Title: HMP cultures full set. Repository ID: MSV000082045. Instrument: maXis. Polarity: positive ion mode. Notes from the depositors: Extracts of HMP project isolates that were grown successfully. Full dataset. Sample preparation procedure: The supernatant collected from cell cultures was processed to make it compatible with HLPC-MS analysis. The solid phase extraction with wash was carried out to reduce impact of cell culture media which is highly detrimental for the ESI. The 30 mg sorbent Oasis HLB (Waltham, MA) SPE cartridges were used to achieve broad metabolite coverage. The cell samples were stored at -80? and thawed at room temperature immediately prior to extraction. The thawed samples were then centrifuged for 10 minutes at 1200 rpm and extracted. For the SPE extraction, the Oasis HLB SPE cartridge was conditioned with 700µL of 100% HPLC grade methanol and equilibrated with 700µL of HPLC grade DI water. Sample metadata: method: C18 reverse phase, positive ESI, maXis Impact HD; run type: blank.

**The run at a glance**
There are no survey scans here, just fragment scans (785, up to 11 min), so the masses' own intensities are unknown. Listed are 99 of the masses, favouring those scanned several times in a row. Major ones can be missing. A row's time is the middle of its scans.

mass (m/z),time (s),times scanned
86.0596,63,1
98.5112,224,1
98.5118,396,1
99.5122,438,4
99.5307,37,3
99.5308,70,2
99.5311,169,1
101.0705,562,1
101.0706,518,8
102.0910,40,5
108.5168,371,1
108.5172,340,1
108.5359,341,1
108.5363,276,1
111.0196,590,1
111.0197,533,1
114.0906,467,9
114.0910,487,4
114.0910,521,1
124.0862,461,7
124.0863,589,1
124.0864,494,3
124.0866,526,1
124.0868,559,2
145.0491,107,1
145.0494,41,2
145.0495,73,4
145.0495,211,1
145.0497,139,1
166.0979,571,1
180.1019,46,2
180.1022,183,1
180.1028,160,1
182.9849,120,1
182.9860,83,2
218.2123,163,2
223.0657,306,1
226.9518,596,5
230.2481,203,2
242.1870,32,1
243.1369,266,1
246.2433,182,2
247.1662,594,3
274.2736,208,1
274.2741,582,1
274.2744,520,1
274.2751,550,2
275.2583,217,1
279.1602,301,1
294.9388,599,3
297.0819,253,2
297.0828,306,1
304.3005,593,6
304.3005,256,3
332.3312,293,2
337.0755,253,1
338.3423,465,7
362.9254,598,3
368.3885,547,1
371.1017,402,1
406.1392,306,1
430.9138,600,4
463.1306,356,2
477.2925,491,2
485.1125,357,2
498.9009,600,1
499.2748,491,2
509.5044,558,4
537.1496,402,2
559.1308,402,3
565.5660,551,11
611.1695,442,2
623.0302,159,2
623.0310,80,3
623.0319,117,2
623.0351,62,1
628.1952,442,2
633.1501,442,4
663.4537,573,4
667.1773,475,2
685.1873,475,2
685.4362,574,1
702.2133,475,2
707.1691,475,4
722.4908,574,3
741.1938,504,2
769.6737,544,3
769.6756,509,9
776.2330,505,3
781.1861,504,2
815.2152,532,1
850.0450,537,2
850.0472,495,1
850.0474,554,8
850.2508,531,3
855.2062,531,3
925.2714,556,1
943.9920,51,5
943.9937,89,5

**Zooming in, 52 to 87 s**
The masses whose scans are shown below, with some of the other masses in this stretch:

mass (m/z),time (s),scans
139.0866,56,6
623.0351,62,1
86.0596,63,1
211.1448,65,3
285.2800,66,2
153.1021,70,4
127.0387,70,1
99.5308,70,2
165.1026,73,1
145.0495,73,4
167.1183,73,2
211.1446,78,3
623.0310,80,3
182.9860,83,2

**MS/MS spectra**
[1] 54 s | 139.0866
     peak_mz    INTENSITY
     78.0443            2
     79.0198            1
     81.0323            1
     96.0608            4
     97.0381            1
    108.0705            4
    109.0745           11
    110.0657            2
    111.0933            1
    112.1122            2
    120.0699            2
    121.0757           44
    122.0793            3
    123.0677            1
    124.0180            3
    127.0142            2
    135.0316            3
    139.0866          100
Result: C7H11N2O+; most likely C7H10N2O as [M+H]+. No structure assigned. A better scan would help confirm this.
Peaks: 139.0866 = precursor; 121.0757 = C7H9N2+ (H2O lost); 109.0745 = C6H9N2+ (CH2O lost)
Candidates for C7H10N2O [M+H]+, with the chance of each: 2-(3-methylpyrazin-2-yl)ethanol, Cc1nccnc1CCO: 0.27; 2-(6-methylpyrazin-2-yl)ethanol, Cc1cncc(CCO)n1: 0.19; 2-(5-methylpyrazin-2-yl)ethanol, Cc1cnc(CCO)cn1: 0.04; 3-(2-methyl-1H-imidazol-5-yl)prop-2-en-1-ol, Cc1ncc(C=CCO)[nH]1: 0.03; other: 0.47

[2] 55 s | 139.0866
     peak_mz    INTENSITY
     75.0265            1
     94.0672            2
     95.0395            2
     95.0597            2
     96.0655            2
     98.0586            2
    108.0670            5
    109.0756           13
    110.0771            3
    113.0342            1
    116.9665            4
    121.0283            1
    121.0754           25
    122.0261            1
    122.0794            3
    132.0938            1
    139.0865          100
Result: C7H11N2O+; most likely C7H10N2O as [M+H]+. No structure assigned. A better scan would help confirm this.
Peaks: 139.0865 = precursor; 121.0754 = C7H9N2+ (H2O lost); 109.0756 = C6H9N2+ (CH2O lost); 108.0670 = C6H8N2+•; 98.0586 = C5H8NO+ (C2H3N lost); 95.0597 = C5H7N2+ (C2H4O lost)

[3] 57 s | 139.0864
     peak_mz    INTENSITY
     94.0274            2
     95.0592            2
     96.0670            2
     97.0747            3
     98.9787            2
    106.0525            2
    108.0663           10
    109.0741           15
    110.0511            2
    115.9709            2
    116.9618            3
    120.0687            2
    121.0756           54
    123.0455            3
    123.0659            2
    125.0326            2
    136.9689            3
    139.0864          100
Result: C7H11N2O+; most likely C7H10N2O as [M+H]+. No structure assigned. A better scan would help confirm this.
Peaks: 139.0864 = precursor; 121.0756 = C7H9N2+ (H2O lost); 97.0747 = C5H9N2+ (C2H2O lost); 94.0274 = C5H4NO+ (C2H7N lost)

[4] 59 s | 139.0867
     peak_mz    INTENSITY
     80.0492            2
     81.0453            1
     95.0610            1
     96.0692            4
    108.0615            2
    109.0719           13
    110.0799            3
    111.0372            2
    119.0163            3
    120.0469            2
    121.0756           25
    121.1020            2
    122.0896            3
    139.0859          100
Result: Composition C7H11N2O+; not identified further. A better scan would help confirm this.

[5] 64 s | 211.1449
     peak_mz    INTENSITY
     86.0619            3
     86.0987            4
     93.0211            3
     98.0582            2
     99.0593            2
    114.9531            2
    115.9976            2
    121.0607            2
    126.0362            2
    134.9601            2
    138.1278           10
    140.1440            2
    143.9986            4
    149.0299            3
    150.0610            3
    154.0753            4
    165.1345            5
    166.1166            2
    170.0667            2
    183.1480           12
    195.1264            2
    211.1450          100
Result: [M+H]+ of C11H18N2O2; a weak lead is Cyclo(proline-leucine), CC(C)CC1NC(=O)C2CCCN2C1=O or something close to it.

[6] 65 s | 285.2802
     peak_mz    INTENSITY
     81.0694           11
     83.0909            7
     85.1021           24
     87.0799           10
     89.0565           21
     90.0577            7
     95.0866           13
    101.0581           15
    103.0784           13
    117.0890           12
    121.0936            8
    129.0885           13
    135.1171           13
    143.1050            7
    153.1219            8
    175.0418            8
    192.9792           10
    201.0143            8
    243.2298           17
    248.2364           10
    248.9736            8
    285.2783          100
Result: Ion formula probably C18H37O2+.

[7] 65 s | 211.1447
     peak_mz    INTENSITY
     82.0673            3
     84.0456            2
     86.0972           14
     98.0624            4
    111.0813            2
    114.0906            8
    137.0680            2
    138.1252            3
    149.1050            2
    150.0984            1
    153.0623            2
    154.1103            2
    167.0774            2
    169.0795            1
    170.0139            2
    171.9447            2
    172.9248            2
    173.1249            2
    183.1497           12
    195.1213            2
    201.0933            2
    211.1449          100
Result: [M+H]+ of C11H18N2O2; a weak lead is Cyclo(proline-leucine), CC(C)CC1NC(=O)C2CCCN2C1=O or something close to it. Class: Carboxylic acids and derivatives.
Peaks: 211.1449 = precursor; 183.1497 = C10H19N2O+ (CO lost); 114.0906 = C6H12NO+ (C5H7NO lost); 111.0813 = C7H11O+; 86.0972 = C5H12N+
Candidates for C11H18N2O2 [M+H]+, with the chance of each: Cyclo(proline-leucine), CC(C)CC1NC(=O)C2CCCN2C1=O: 0.32; CCCCC1NC(=O)C2CCCN2C1=O: 0.10; other: 0.58

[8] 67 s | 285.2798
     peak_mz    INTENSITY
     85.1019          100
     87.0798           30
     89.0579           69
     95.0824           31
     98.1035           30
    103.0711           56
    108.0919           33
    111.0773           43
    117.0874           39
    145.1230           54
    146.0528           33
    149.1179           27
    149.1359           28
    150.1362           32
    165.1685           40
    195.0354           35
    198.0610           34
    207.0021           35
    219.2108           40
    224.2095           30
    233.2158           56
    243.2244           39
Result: By mass alone: 145.1230 C8H17O2+, 85.1019 C6H13+.

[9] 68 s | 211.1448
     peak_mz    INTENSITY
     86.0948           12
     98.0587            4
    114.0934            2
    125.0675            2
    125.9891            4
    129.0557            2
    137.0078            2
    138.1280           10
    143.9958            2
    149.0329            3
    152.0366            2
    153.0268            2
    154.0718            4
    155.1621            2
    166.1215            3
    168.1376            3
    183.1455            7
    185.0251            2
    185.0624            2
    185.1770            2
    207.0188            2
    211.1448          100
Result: Composition C11H19N2O2+; not identified further.

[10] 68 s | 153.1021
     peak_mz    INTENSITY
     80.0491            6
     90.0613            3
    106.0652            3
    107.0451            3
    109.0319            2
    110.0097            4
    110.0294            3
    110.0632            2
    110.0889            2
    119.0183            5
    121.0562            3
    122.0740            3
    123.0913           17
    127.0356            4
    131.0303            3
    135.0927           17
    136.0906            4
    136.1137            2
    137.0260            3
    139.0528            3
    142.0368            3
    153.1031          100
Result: Composition C8H13N2O+; not identified further.

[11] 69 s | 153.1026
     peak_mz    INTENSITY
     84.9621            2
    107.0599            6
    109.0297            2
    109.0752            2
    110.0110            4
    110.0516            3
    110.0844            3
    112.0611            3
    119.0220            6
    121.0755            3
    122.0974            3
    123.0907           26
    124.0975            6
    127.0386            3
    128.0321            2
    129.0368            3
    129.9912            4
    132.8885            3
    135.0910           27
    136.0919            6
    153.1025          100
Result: Ion formula probably C8H13N2O+. A better scan would help confirm this.
Peaks: 153.1025 = precursor; 135.0910 = C8H11N2+ (H2O lost); 123.0907 = C7H11N2+ (CH2O lost); 121.0755 = C7H9N2+ (CH4O lost); 109.0752 = C6H9N2+ (C2H4O lost); 107.0599 = C6H7N2+ (C2H6O lost)
Candidates for C8H12N2O [M+H]+, with the chance of each: CCc1cncc(CCO)n1 (in silico): 0.04; CCc1cnc(CCO)cn1 (in silico): 0.03; Cc1cnc(CCO)c(C)n1 (in silico): 0.03; other: 0.90

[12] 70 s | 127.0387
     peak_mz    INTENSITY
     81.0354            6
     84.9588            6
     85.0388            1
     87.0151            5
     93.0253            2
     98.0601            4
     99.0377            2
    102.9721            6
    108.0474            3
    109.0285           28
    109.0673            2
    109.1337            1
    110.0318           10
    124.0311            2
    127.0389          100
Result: Composition C6H7O3+; not identified further. A better scan would help confirm this.

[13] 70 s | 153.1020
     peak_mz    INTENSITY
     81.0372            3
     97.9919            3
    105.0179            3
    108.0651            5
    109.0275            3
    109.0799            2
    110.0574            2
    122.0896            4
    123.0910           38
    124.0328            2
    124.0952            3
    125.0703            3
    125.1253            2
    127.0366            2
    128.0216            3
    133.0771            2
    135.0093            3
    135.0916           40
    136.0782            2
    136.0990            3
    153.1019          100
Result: C8H13N2O+; most likely C8H12N2O as [M+H]+. No structure assigned. Class: Diazines. A better scan would help confirm this.
Peaks: 153.1019 = precursor; 135.0916 = C8H11N2+ (H2O lost); 125.0703 = C6H9N2O+ (C2H4 lost); 123.0910 = C7H11N2+ (CH2O lost)
Candidates for C8H12N2O [M+H]+, with the chance of each: 2-(3,6-dimethylpyrazin-2-yl)ethanol, Cc1cnc(C)c(CCO)n1: 0.18; Cc1cnc(CCO)c(C)n1 (in silico): 0.05; 2-(5,6-dimethylpyrazin-2-yl)ethanol, Cc1ncc(CCO)nc1C: 0.03; other: 0.74

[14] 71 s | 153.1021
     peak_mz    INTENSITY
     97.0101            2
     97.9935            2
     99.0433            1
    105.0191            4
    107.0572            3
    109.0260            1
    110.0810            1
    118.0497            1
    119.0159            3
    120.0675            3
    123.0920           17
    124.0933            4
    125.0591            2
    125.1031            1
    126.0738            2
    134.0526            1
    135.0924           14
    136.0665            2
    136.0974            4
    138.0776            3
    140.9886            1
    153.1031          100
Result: C8H13N2O+; most likely C8H12N2O as [M+H]+. No structure assigned.
Peaks: 153.1031 = precursor; 138.0776 = C7H10N2O+•; 135.0924 = C8H11N2+ (H2O lost); 123.0920 = C7H11N2+ (CH2O lost); 120.0675 = C7H8N2+•

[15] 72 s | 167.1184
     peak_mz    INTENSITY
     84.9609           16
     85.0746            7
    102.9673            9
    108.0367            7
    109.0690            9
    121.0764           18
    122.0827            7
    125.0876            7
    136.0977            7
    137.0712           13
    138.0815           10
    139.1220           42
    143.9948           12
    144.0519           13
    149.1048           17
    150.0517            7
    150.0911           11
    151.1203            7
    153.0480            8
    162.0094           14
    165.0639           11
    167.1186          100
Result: C9H15N2O+; most likely C9H14N2O as [M+H]+. No structure assigned.

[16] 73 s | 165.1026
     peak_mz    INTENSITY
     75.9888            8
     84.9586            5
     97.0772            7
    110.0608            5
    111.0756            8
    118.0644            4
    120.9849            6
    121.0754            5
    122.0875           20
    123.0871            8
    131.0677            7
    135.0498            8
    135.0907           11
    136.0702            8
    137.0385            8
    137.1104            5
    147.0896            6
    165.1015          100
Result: Losses from the precursor: CH2O to 135.0907. By mass alone: 121.0754 C7H9N2+, 118.0644 C8H8N+, 110.0608 C6H8NO+.

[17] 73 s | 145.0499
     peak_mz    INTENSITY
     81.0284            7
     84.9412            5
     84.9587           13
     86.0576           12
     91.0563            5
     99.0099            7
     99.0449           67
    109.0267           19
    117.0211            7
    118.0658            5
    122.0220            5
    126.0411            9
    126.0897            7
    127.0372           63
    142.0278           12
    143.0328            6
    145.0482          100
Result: Composition C6H9O4+; not identified further.

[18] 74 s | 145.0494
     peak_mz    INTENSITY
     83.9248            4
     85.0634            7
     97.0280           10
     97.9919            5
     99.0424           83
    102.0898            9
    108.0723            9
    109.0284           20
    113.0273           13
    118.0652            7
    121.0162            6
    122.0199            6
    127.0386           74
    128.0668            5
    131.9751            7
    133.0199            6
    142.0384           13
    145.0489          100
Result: Composition C6H9O4+; not identified further.

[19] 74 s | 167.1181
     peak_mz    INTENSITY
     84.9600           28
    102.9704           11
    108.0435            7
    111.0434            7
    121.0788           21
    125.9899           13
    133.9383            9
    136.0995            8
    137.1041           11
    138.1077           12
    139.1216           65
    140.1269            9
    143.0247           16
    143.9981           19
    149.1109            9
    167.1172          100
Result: Ion formula probably C9H15N2O+.

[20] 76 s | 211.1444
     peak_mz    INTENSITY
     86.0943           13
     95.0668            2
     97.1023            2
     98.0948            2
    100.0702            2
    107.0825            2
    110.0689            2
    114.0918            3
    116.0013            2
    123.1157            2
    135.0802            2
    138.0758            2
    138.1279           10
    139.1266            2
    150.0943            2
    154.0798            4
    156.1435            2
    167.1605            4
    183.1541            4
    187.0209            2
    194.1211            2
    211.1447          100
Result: Ion formula probably C11H19N2O2+.

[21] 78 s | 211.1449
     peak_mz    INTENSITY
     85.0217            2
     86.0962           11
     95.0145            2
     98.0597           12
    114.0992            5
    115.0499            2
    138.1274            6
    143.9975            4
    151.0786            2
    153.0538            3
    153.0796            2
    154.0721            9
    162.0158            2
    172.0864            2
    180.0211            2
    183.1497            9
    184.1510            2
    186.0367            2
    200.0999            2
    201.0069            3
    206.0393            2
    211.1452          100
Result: [M+H]+ of C11H18N2O2; a weak lead is Cyclo(proline-leucine), CC(C)CC1NC(=O)C2CCCN2C1=O or something close to it. Class: Carboxylic acids and derivatives.
Peaks: 211.1452 = precursor; 183.1497 = C10H19N2O+ (CO lost); 154.0721 = C7H10N2O2+•; 138.1274 = C9H16N+ (C2H3NO2 lost); 115.0499 = C4H7N2O2+ (C7H12 lost); 98.0597 = C5H8NO+; 86.0962 = C5H12N+
Candidates for C11H18N2O2 [M+H]+, with the chance of each: Cyclo(proline-leucine), CC(C)CC1NC(=O)C2CCCN2C1=O: 0.32; other: 0.68

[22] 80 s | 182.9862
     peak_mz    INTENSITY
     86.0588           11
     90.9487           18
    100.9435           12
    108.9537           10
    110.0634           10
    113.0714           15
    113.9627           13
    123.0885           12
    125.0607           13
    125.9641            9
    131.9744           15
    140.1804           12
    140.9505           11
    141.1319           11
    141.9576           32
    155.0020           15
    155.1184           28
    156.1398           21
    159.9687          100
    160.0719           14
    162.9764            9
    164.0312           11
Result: Ion formula probably C9H4NaOS+. A better scan would help confirm this. Some main peaks are unassigned, so the spectrum may be mixed.

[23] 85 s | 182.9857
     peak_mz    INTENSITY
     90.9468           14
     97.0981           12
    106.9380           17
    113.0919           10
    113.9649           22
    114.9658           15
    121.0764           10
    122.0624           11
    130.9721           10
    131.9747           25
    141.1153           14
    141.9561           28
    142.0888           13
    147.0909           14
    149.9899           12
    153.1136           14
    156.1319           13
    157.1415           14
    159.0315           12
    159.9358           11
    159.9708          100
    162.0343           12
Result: Likely inorganic or metal-containing ion. A better scan would help confirm this.

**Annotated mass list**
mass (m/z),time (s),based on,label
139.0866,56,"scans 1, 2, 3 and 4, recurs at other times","probably C7H10N2O [M+H]+ (perhaps background, or a peak's tail)"
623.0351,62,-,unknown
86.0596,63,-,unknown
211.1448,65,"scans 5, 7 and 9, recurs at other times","tentatively Cyclo(proline-leucine) or an isomer, C11H18N2O2 [M+H]+ (perhaps background, or a peak's tail)"
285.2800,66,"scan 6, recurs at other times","tentatively C18H37O2+ (perhaps background, or a peak's tail)"
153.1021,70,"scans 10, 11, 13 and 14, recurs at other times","probably C8H12N2O [M+H]+ (perhaps background, or a peak's tail)"
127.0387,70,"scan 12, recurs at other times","probably C6H7O3+ (perhaps background, or a peak's tail)"
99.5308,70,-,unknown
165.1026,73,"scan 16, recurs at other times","unknown (perhaps background, or a peak's tail)"
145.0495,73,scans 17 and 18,probably C6H9O4+
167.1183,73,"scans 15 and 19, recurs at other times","probably C9H14N2O [M+H]+ (perhaps background, or a peak's tail)"
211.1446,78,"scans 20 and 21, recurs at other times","tentatively Cyclo(proline-leucine) or an isomer, C11H18N2O2 [M+H]+ (perhaps background, or a peak's tail)"
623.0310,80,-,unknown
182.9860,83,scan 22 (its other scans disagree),tentatively C9H4NaOS+ (the spectrum may be mixed)